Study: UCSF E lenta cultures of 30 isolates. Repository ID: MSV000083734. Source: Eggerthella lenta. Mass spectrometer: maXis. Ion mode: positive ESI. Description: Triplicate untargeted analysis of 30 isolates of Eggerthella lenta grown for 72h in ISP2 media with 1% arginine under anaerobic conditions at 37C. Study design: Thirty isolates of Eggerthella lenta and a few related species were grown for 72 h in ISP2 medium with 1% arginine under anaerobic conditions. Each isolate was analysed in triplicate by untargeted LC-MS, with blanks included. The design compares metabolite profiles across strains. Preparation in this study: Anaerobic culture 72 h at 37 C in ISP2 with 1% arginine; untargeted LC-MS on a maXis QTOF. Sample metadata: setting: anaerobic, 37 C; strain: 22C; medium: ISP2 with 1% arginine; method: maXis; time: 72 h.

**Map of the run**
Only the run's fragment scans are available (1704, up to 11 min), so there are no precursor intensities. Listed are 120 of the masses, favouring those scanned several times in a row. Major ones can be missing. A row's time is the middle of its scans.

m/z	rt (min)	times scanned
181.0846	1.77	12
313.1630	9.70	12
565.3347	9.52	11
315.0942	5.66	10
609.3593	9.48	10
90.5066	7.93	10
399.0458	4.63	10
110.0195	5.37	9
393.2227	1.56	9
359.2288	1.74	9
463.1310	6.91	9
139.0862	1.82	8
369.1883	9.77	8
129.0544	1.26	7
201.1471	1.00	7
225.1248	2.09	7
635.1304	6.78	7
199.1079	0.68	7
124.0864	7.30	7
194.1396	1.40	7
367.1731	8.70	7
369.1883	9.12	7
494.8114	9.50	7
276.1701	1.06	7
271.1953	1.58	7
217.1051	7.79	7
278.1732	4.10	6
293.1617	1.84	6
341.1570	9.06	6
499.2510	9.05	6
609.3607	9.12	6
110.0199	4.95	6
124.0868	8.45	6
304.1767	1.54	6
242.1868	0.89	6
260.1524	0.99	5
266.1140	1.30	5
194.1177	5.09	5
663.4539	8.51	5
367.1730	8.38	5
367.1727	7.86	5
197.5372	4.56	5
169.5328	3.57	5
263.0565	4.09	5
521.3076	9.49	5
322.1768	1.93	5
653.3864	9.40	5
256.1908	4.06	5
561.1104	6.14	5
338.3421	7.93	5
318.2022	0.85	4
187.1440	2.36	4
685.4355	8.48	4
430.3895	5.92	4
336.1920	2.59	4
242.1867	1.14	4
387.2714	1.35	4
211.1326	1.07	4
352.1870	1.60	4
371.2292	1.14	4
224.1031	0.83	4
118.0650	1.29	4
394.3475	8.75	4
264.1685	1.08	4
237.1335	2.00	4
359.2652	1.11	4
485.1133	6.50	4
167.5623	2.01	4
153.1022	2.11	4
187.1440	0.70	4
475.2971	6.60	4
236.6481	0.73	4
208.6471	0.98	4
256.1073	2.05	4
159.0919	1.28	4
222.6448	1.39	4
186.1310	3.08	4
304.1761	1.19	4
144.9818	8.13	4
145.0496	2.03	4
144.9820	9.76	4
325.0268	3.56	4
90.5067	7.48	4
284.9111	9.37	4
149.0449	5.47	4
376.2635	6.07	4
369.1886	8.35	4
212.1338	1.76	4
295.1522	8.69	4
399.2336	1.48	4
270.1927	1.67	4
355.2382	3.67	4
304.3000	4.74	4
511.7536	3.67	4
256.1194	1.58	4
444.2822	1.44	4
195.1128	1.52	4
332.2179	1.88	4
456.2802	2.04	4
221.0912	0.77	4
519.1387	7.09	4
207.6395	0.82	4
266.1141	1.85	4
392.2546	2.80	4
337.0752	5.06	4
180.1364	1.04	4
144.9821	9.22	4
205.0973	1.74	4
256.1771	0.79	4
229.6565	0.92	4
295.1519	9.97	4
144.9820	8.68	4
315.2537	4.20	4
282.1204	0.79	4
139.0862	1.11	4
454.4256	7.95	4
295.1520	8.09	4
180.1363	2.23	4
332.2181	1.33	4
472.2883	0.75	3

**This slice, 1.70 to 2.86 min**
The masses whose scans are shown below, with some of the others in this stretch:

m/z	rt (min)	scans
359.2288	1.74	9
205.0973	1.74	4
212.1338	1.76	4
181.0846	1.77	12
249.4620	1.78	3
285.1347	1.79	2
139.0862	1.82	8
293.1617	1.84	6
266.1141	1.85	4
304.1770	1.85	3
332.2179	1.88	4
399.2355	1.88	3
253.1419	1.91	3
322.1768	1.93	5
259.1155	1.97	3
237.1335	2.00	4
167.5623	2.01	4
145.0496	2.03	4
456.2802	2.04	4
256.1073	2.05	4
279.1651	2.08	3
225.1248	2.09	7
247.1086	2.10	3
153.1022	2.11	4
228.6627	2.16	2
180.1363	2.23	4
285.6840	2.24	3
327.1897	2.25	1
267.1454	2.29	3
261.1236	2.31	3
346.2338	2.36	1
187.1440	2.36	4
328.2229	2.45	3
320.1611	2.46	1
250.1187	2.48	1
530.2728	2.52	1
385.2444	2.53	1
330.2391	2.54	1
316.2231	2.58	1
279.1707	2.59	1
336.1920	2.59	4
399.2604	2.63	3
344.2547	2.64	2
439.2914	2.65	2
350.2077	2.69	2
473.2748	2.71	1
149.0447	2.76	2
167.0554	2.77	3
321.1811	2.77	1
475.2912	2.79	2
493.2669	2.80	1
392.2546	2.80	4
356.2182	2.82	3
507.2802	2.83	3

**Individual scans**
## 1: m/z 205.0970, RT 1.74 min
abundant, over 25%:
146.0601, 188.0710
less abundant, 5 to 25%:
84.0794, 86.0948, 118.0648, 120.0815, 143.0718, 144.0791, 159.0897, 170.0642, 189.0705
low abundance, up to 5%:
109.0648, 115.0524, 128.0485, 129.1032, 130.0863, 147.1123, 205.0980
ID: [M+H]+ of C11H12N2O2. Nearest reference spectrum Tryptophan, NC(Cc1c[nH]c2ccccc12)C(=O)O; the fit is partial, so an isomer is as likely. Could also be O=C(O)CNCc1c[nH]c2ccccc12. Class: Organoheterocyclic compounds > Indoles and derivatives.
Fragment ions:
118.0648: C8H8N+ (C3H5NO2 lost)
146.0601: C9H8NO+ (C2H5NO lost)
188.0710: C11H10NO2+ (NH3 lost)
205.0980: C11H13N2O2+ (precursor)

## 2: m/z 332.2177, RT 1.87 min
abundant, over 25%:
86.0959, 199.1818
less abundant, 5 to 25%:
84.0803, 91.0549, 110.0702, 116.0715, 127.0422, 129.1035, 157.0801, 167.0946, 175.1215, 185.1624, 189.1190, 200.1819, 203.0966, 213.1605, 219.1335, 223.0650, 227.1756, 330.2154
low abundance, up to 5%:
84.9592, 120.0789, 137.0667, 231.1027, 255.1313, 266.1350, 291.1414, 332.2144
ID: Ion C15H30N3O5+, likely [M+H]+ of C15H29N3O5; structure open.
Fragment ions:
84.0803: C5H10N+
86.0959: C5H12N+
91.0549: C7H7+
110.0702: C5H8N3+
116.0715: C5H10NO2+
213.1605: C11H21N2O2+ (C4H9NO3 lost)
219.1335: C9H19N2O4+ (C6H11NO lost)
227.1756: C12H23N2O2+ (C3H7NO3 lost)
332.2144: C15H30N3O5+ (precursor)

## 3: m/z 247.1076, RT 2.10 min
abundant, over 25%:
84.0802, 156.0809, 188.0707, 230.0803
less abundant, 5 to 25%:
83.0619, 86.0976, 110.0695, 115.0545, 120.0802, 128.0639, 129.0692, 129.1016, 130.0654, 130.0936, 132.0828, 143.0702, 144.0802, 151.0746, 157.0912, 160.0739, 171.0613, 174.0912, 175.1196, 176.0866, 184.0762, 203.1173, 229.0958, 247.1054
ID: Ion C13H15N2O3+, likely [M+H]+ of C13H14N2O3; structure open.
Fragment ions:
84.0802: C5H10N+ (C8H5NO3 lost)
115.0545: C9H7+ (C4H8N2O3 lost)
120.0802: C8H10N+ (C5H5NO3 lost)
129.0692: C10H9+ (C3H6N2O3 lost)
130.0654: C9H8N+ (C4H7NO3 lost)
143.0702: C7H11O3+ (C6H4N2 lost)
144.0802: C10H10N+ (C3H5NO3 lost)
151.0746: C9H11O2+ (C4H4N2O lost)
156.0809: C11H10N+ (C2H5NO3 lost)
174.0912: C11H12NO+ (C2H3NO2 lost)
184.0762: C12H10NO+ (CH5NO2 lost)
188.0707: C11H10NO2+ (C2H5NO lost)
203.1173: C12H15N2O+ (CO2 lost)
229.0958: C13H13N2O2+ (H2O lost)
230.0803: C13H12NO3+ (NH3 lost)
247.1054: C13H15N2O3+ (precursor)

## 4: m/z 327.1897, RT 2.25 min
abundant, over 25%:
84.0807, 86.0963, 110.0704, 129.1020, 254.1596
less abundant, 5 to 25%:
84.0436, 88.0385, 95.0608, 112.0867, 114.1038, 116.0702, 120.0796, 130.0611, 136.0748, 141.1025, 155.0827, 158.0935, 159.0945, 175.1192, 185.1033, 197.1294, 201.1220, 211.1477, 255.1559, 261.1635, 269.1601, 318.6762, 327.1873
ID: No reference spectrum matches. Formula: undetermined. Small ions: 141.1025 C7H13N2O+, 116.0702 C5H10NO2+, 110.0704 C5H8N3+, 95.0608 C5H7N2+, 88.0385 C3H6NO2+, 86.0963 C5H12N+, 84.0807 C5H10N+, 84.0436 C4H6NO+.

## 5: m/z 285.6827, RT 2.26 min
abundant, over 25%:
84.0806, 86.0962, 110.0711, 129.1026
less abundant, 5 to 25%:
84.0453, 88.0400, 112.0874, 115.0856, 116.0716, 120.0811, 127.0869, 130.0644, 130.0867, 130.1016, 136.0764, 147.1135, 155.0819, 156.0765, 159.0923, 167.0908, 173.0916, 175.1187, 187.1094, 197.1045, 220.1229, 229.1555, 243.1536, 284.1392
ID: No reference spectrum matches. Formula: undetermined. Small ions: 84.0806 C5H10N+, 84.0453 C4H6NO+.

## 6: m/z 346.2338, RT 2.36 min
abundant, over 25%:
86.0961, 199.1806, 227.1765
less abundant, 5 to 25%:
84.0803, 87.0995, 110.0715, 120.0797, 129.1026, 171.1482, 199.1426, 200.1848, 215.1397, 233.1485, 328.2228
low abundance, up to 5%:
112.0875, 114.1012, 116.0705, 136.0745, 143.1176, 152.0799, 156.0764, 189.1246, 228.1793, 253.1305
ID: Ion C16H32N3O5+, likely [M+H]+ of C16H31N3O5; structure open. Class: Polypeptides.
Fragment ions:
84.0803: C5H10N+
86.0961: C5H12N+
110.0715: C5H8N3+
112.0875: C5H10N3+
120.0797: C8H10N+
129.1026: C6H13N2O+
143.1176: C7H15N2O+
171.1482: C9H19N2O+ (C7H13NO4 lost)
199.1806: C11H23N2O+ (C5H9NO4 lost)
215.1397: C10H19N2O3+ (C6H13NO2 lost)
227.1765: C12H23N2O2+ (C4H9NO3 lost)
233.1485: C10H21N2O4+ (C6H11NO lost)
328.2228: C16H30N3O4+ (H2O lost)

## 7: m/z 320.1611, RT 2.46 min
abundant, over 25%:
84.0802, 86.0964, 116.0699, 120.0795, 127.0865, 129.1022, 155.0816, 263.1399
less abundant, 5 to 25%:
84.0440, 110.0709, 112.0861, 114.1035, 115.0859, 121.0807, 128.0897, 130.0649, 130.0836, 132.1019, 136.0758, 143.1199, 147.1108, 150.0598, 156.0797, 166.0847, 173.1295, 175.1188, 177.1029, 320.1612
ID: Ion C16H22N3O4+, likely [M+H]+ of C16H21N3O4; structure open.
Possible structures for C16H21N3O4 [M+H]+ (probability):
0.10 Gly-Phe-Pro, NCC(=O)NC(Cc1ccccc1)C(=O)N1CCCC1C(=O)O
0.10 Gly-Pro-Phe, NCC(=O)N1CCCC1C(=O)NC(Cc1ccccc1)C(=O)O
0.80 something else
Fragment ions:
84.0440: C4H6NO+
84.0802: C5H10N+
86.0964: C5H12N+
110.0709: C5H8N3+
112.0861: C5H10N3+
115.0859: C5H11N2O+
116.0699: C5H10NO2+
127.0865: C6H11N2O+ (C10H11NO3 lost)
129.1022: C6H13N2O+ (C10H9NO3 lost)
130.0649: C9H8N+ (C7H14N2O4 lost)
132.1019: C6H14NO2+ (C10H8N2O2 lost)
136.0758: C8H10NO+ (C8H12N2O3 lost)
155.0816: C7H11N2O2+ (C9H11NO2 lost)
156.0797: C11H10N+ (C5H12N2O4 lost)
177.1029: C10H13N2O+ (C6H9NO3 lost)
263.1399: C14H19N2O3+ (C2H3NO lost)
320.1612: C16H22N3O4+ (precursor)

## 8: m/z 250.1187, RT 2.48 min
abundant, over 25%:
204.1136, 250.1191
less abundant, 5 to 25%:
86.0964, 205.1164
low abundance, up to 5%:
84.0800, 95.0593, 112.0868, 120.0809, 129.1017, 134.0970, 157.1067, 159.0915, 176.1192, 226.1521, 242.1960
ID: Best ion formula, uncertain: C12H16N3O3+.
Fragment ions:
84.0800: C5H10N+ (C7H6N2O3 lost)
86.0964: C5H12N+ (C7H4N2O3 lost)
95.0593: C5H7N2+ (C7H9NO3 lost)
112.0868: C5H10N3+ (C7H6O3 lost)
120.0809: C8H10N+ (C4H6N2O3 lost)
129.1017: C6H13N2O+ (C6H3NO2 lost)
204.1136: C11H14N3O+ (CH2O2 lost)
250.1191: C12H16N3O3+ (precursor)

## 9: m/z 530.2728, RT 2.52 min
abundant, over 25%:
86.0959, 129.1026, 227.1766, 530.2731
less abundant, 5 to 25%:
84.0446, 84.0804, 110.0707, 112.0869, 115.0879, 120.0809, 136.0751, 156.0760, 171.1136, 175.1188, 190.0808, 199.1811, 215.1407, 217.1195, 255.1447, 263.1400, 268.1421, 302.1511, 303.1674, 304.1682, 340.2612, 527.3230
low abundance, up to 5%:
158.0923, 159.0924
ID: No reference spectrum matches. Formula: undetermined. Small ions: 156.0760 C6H10N3O2+, 129.1026 C6H13N2O+, 120.0809 C8H10N+, 110.0707 C5H8N3+, 86.0959 C5H12N+, 84.0804 C5H10N+, 84.0446 C4H6NO+.

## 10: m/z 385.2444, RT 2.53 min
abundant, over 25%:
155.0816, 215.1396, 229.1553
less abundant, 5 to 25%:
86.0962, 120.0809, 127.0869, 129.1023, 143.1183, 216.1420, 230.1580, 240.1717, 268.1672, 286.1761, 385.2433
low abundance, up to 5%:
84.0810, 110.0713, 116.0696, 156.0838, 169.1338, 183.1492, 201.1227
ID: Ion C18H33N4O5+, likely [M+H]+ of C18H32N4O5; structure open. Class: Polypeptides.
Possible structures for C18H32N4O5 [M+H]+ (probability):
0.12 CCC(C)C(NC(=O)C1CCCN1C(=O)CNC(=O)C(N)C(C)C)C(=O)O (in silico)
0.07 CC(C)CC(NC(=O)C1CCCN1C(=O)CNC(=O)C(N)C(C)C)C(=O)O (in silico)
0.81 something else
Fragment ions:
86.0962: C5H12N+
120.0809: C8H10N+
127.0869: C6H11N2O+
129.1023: C6H13N2O+
143.1183: C7H15N2O+
155.0816: C7H11N2O2+
169.1338: C9H17N2O+
215.1396: C10H19N2O3+ (C8H14N2O2 lost)
229.1553: C11H21N2O3+ (C7H12N2O2 lost)
286.1761: C13H24N3O4+ (C5H9NO lost)
385.2433: C18H33N4O5+ (precursor)

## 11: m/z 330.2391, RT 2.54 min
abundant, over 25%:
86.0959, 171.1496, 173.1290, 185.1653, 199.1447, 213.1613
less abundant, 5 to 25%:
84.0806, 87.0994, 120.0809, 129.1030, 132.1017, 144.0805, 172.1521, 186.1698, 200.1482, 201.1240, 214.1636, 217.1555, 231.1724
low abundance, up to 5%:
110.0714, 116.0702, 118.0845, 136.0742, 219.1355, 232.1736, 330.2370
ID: Ion C16H32N3O4+, likely [M+H]+ of C16H31N3O4; structure open.
Possible structures for C16H31N3O4 [M+H]+ (probability):
0.08 Leu-Val-Val, CC(C)CC(N)C(=O)NC(C(=O)NC(C(=O)O)C(C)C)C(C)C
0.04 Ile-Val-Val, CCC(C)C(N)C(=O)NC(C(=O)NC(C(=O)O)C(C)C)C(C)C
0.88 something else
Fragment ions:
84.0806: C5H10N+
86.0959: C5H12N+
120.0809: C8H10N+
129.1030: C6H13N2O+
132.1017: C6H14NO2+ (C10H18N2O2 lost)
144.0805: C10H10N+
171.1496: C9H19N2O+ (C7H13NO3 lost)
173.1290: C8H17N2O2+ (C8H15NO2 lost)
185.1653: C10H21N2O+ (C6H11NO3 lost)
199.1447: C10H19N2O2+ (C6H13NO2 lost)
201.1240: C9H17N2O3+ (C7H15NO lost)
217.1555: C10H21N2O3+ (C6H11NO lost)
231.1724: C14H21N3+•
330.2370: C16H32N3O4+ (precursor)

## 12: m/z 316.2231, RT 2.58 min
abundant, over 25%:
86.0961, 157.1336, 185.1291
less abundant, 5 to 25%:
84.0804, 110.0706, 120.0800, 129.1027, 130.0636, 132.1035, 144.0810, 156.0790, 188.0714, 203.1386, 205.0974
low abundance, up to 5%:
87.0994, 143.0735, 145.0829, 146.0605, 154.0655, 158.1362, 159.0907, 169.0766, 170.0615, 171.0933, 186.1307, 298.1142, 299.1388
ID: Ion C15H30N3O4+, likely [M+H]+ of C15H29N3O4; structure open.
Fragment ions:
84.0804: C5H10N+
86.0961: C5H12N+
110.0706: C5H8N3+
120.0800: C8H10N+
129.1027: C6H13N2O+ (C9H17NO3 lost)
144.0810: C10H10N+
146.0605: C9H8NO+
157.1336: C8H17N2O+ (C7H13NO3 lost)
185.1291: C9H17N2O2+ (C6H13NO2 lost)
203.1386: C9H19N2O3+ (C6H11NO lost)

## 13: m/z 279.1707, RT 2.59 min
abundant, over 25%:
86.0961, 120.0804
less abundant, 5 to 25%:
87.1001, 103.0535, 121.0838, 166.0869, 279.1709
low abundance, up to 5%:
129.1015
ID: [M+H]+ of H-Leu-Phe-OH (C15H22N2O3); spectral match. CC(C)CC(N)C(=O)NC(Cc1ccccc1)C(=O)O Alternative with the same formula: H-Phe-Leu-OH (CC(C)CC(NC(=O)C(N)Cc1ccccc1)C(=O)O).
Fragment ions:
86.0961: C5H12N+ (C10H11NO3 lost)
103.0535: C8H7+ (C7H16N2O3 lost)
120.0804: C8H10N+ (C7H13NO3 lost)
166.0869: C9H12NO2+ (C6H11NO lost)
279.1709: C15H23N2O3+ (precursor)

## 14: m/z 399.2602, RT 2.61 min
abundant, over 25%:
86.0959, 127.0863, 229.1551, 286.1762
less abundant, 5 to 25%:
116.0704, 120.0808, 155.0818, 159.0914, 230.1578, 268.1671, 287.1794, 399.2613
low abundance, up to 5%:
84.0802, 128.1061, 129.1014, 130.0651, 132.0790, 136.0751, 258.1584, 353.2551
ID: Ion C19H35N4O5+, likely [M+H]+ of C19H34N4O5; structure open. Class: Polypeptides.
Fragment ions:
84.0802: C5H10N+
86.0959: C5H12N+
116.0704: C5H10NO2+
120.0808: C8H10N+
127.0863: C6H11N2O+
129.1014: C6H13N2O+
130.0651: C9H8N+
155.0818: C7H11N2O2+
159.0914: C10H11N2+
229.1551: C11H21N2O3+ (C8H14N2O2 lost)
286.1762: C13H24N3O4+ (C6H11NO lost)
399.2613: C19H35N4O5+ (precursor)

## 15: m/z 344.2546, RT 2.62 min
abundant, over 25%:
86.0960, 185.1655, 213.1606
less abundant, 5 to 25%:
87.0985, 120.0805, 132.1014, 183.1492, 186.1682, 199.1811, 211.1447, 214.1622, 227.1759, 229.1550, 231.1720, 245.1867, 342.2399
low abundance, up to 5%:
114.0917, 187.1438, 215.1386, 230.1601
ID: Ion C17H34N3O4+, likely [M+H]+ of C17H33N3O4; structure open.
Fragment ions:
86.0960: C5H12N+
120.0805: C8H10N+
132.1014: C6H14NO2+
183.1492: C10H19N2O+ (C7H15NO3 lost)
185.1655: C10H21N2O+ (C7H13NO3 lost)
199.1811: C11H23N2O+ (C6H11NO3 lost)
211.1447: C11H19N2O2+ (C6H15NO2 lost)
213.1606: C11H21N2O2+ (C6H13NO2 lost)
227.1759: C12H23N2O2+ (C5H11NO2 lost)
229.1550: C11H21N2O3+ (C6H13NO lost)
245.1867: C12H25N2O3+ (C5H9NO lost)

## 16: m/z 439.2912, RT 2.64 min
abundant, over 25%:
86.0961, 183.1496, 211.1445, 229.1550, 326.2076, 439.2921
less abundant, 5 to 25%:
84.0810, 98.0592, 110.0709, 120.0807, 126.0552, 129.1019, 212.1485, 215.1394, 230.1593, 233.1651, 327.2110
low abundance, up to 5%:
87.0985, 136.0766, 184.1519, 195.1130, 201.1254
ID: Ion C22H39N4O5+, likely [M+H]+ of C22H38N4O5; structure open. Class: Polypeptides.
Possible structures for C22H38N4O5 [M+H]+ (probability):
0.09 CC(C)CC(N)C(=O)N1CCCC1C(=O)N1CCCC1C(=O)NC(CC(C)C)C(=O)O
0.07 CCC(C)C(N)C(=O)N1CCCC1C(=O)N1CCCC1C(=O)NC(CC(C)C)C(=O)O (in silico)
0.04 CCC(C)C(NC(=O)C1CCCN1C(=O)C1CCCN1C(=O)C(N)CC(C)C)C(=O)O (in silico)
0.04 CCC(C)C(N)C(=O)N1CCCC1C(=O)N1CCCC1C(=O)NC(C(=O)O)C(C)CC (in silico)
0.76 something else
Fragment ions:
84.0810: C5H10N+
86.0961: C5H12N+
98.0592: C5H8NO+
110.0709: C5H8N3+
120.0807: C8H10N+
126.0552: C6H8NO2+
129.1019: C6H13N2O+
136.0766: C8H10NO+
183.1496: C10H19N2O+
211.1445: C11H19N2O2+
215.1394: C10H19N2O3+
229.1550: C11H21N2O3+
233.1651: C14H21N2O+
326.2076: C16H28N3O4+ (C6H11NO lost)
439.2921: C22H39N4O5+ (precursor)

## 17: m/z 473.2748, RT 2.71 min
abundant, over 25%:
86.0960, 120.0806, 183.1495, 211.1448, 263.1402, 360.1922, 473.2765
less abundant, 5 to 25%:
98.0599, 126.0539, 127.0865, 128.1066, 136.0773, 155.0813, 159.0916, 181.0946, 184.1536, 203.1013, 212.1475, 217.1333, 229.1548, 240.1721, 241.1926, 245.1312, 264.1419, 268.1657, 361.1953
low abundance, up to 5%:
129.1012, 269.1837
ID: Ion C25H37N4O5+, likely [M+H]+ of C25H36N4O5; structure open.
Possible structures for C25H36N4O5 [M+H]+ (probability):
0.09 CC(C)CC(N)C(=O)N1CCCC1C(=O)N1CCCC1C(=O)NC(Cc1ccccc1)C(=O)O (in silico)
0.04 CCC(C)C(N)C(=O)N1CCCC1C(=O)N1CCCC1C(=O)NC(Cc1ccccc1)C(=O)O (in silico)
0.87 something else
Fragment ions:
86.0960: C5H12N+
98.0599: C5H8NO+
120.0806: C8H10N+
126.0539: C6H8NO2+
127.0865: C6H11N2O+
128.1066: C7H14NO+
129.1012: C6H13N2O+
155.0813: C7H11N2O2+
159.0916: C10H11N2+
183.1495: C10H19N2O+
203.1013: C8H15N2O4+
211.1448: C11H19N2O2+
217.1333: C13H17N2O+
229.1548: C11H21N2O3+
245.1312: C19H17+
263.1402: C14H19N2O3+
268.1657: C13H22N3O3+
360.1922: C19H26N3O4+ (C6H11NO lost)
473.2765: C25H37N4O5+ (precursor)

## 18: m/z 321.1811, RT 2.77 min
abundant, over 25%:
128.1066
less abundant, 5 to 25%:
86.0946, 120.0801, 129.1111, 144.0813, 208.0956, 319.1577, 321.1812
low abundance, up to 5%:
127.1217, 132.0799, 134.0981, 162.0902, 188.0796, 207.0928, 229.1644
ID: Ion C17H25N2O4+, likely [M+H]+ of C17H24N2O4; structure open. Class: Carboxylic acids and derivatives.
Possible structures for C17H24N2O4 [M+H]+ (probability):
0.14 CC(=O)NC(CC(C)C)C(=O)NC(Cc1ccccc1)C(=O)O
0.86 something else
Fragment ions:
120.0801: C8H10N+
128.1066: C7H14NO+ (C10H11NO3 lost)
144.0813: C10H10N+ (C7H15NO4 lost)
162.0902: C10H12NO+ (C7H13NO3 lost)
208.0956: C11H14NO3+ (C6H11NO lost)
321.1812: C17H25N2O4+ (precursor)

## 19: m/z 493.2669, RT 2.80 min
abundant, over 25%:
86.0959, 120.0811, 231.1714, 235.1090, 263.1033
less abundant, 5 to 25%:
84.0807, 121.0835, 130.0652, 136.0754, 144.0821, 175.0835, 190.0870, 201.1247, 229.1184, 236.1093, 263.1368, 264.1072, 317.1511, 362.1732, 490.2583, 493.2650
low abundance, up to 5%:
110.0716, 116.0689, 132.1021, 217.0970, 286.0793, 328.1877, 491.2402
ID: Ion C24H37N4O7+, likely [M+H]+ of C24H36N4O7; structure open. Class: Polypeptides.
Fragment ions:
84.0807: C5H10N+
86.0959: C5H12N+
110.0716: C5H8N3+
120.0811: C8H10N+
130.0652: C9H8N+
132.1021: C6H14NO2+
136.0754: C8H10NO+
190.0870: C11H12NO2+
217.0970: C12H13N2O2+
229.1184: C10H17N2O4+
231.1714: C11H23N2O3+
235.1090: C12H15N2O3+
263.1033: C13H15N2O4+
317.1511: C17H21N2O4+ (C7H16N2O3 lost)
328.1877: C15H26N3O5+ (C9H11NO2 lost)
493.2650: C24H37N4O7+ (precursor)

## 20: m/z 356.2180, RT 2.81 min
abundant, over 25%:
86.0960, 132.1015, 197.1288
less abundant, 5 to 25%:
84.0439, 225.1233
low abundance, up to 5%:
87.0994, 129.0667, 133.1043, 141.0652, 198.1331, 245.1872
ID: Composition C17H30N3O5+; not identified further.
Fragment ions:
84.0439: C4H6NO+
86.0960: C5H12N+
129.0667: C5H9N2O2+
132.1015: C6H14NO2+
197.1288: C10H17N2O2+ (C7H13NO3 lost)
225.1233: C11H17N2O3+ (C6H13NO2 lost)
245.1872: C12H25N2O3+ (C5H5NO2 lost)

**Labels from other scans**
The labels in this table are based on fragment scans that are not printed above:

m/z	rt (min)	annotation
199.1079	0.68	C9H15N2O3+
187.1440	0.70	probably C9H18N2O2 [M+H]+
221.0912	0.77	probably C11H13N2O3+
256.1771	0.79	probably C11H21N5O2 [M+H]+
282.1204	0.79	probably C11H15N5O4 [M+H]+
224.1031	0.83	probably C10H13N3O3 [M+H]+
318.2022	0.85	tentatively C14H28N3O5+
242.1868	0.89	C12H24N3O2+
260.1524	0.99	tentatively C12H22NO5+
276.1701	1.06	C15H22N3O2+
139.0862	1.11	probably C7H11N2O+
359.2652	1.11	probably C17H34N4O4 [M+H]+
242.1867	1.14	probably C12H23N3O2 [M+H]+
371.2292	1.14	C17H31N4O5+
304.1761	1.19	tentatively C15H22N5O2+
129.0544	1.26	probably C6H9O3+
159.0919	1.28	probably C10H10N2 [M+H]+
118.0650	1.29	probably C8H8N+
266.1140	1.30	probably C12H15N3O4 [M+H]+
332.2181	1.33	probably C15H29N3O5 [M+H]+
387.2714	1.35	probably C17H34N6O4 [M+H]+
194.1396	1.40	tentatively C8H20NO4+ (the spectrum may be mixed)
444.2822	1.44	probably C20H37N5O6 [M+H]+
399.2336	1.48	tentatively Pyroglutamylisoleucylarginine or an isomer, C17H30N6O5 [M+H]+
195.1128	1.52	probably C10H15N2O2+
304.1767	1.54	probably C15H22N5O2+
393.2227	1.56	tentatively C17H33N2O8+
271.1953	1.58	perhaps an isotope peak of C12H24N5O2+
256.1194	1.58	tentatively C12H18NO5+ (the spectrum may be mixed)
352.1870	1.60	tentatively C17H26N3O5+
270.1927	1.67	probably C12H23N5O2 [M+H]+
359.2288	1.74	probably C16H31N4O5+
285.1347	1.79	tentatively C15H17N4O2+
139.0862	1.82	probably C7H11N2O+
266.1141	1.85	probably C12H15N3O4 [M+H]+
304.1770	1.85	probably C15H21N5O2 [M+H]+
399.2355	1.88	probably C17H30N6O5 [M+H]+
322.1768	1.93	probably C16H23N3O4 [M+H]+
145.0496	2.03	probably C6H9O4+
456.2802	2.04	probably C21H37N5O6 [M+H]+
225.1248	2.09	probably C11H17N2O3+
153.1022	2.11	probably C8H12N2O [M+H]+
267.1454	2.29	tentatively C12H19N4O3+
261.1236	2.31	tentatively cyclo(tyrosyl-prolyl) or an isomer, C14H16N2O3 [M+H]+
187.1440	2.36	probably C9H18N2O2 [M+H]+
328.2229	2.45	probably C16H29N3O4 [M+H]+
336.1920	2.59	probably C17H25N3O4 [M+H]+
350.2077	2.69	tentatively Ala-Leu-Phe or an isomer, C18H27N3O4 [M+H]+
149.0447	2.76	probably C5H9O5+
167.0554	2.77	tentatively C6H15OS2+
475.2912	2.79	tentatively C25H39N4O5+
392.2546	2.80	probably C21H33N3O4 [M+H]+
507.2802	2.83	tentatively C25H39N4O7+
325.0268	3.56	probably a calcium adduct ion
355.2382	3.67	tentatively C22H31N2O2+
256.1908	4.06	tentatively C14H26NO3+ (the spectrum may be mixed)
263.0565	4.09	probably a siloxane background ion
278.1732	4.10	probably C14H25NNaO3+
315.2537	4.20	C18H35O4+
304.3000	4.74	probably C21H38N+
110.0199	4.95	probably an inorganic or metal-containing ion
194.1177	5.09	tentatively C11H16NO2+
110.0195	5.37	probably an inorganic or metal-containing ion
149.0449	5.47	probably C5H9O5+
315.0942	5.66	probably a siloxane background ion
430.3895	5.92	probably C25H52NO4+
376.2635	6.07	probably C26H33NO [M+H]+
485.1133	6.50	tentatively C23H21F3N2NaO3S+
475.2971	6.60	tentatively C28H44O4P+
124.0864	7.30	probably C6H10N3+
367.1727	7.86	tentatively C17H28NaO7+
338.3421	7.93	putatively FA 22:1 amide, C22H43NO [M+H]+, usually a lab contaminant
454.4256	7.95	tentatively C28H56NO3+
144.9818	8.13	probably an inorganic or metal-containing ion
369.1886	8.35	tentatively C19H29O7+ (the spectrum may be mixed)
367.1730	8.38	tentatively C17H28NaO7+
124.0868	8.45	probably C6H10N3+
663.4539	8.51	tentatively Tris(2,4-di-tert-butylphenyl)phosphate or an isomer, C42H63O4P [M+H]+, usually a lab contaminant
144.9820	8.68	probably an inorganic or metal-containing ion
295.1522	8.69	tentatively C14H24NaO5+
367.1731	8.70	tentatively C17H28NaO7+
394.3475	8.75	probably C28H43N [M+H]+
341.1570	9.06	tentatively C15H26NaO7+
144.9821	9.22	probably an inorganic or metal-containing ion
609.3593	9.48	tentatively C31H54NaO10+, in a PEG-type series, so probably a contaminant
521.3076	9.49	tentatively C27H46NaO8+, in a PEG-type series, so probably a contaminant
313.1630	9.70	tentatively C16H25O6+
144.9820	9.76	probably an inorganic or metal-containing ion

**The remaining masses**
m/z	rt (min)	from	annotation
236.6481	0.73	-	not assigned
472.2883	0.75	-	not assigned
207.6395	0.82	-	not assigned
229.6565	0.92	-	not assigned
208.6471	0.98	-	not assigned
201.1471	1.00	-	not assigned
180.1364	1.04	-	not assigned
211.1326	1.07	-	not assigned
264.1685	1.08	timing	probably [M+Na]+ of the molecule that gives 242.1867 (C12H23N3O2)
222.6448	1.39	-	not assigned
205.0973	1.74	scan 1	tentatively Tryptophan or an isomer, C11H12N2O2 [M+H]+
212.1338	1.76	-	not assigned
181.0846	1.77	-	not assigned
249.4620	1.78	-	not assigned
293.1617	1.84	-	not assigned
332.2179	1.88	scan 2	probably C15H29N3O5 [M+H]+
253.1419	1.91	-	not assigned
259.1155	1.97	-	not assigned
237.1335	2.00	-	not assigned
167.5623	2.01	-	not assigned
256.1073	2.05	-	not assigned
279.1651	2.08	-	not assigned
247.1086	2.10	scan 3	probably C13H14N2O3 [M+H]+
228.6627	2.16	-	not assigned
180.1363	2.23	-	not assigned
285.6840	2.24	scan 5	not assigned
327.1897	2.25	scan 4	not assigned
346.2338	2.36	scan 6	probably C16H31N3O5 [M+H]+
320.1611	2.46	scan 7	probably C16H21N3O4 [M+H]+
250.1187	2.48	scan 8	tentatively C12H16N3O3+
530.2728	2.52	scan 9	not assigned
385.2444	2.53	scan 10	probably C18H32N4O5 [M+H]+
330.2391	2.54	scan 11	probably C16H31N3O4 [M+H]+
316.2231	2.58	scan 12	probably C15H29N3O4 [M+H]+
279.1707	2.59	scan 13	putatively H-Leu-Phe-OH or an isomer, C15H22N2O3 [M+H]+
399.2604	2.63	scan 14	probably C19H34N4O5 [M+H]+
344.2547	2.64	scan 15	probably C17H33N3O4 [M+H]+
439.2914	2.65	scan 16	probably C22H38N4O5 [M+H]+
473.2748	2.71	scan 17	probably C25H36N4O5 [M+H]+
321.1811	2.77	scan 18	probably C17H24N2O4 [M+H]+
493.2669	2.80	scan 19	probably C24H36N4O7 [M+H]+
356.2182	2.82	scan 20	C17H30N3O5+
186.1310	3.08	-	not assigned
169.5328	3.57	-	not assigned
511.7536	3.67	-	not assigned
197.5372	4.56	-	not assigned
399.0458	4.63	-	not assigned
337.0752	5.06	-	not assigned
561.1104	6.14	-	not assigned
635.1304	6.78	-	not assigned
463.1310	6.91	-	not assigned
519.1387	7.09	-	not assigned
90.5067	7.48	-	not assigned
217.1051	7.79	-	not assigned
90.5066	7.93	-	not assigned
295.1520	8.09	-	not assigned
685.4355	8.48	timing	probably [M+Na]+ of the molecule that gives 663.4539 (tentatively Tris(2,4-di-tert-butylphenyl)phosphate or an isomer), usually a lab contaminant
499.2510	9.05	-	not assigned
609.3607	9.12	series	likely an ethoxylated polymer, in a series with steps of C2H4O
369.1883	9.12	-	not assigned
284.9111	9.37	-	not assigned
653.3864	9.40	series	likely an ethoxylated polymer, in a series with steps of C2H4O
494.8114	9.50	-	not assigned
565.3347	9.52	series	likely an ethoxylated polymer, in a series with steps of C2H4O
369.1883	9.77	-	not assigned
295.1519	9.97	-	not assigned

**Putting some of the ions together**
- At 1.14 min, 2 masses probably come from one molecule, C12H23N3O2: 242.1867 [M+H]+ and 264.1685 [M+Na]+.
- At 8.51 min, 2 masses probably come from one molecule, tentatively Tris(2,4-di-tert-butylphenyl)phosphate or an isomer (C42H63O4P), usually a lab contaminant: 663.4539 [M+H]+ and 685.4355 [M+Na]+.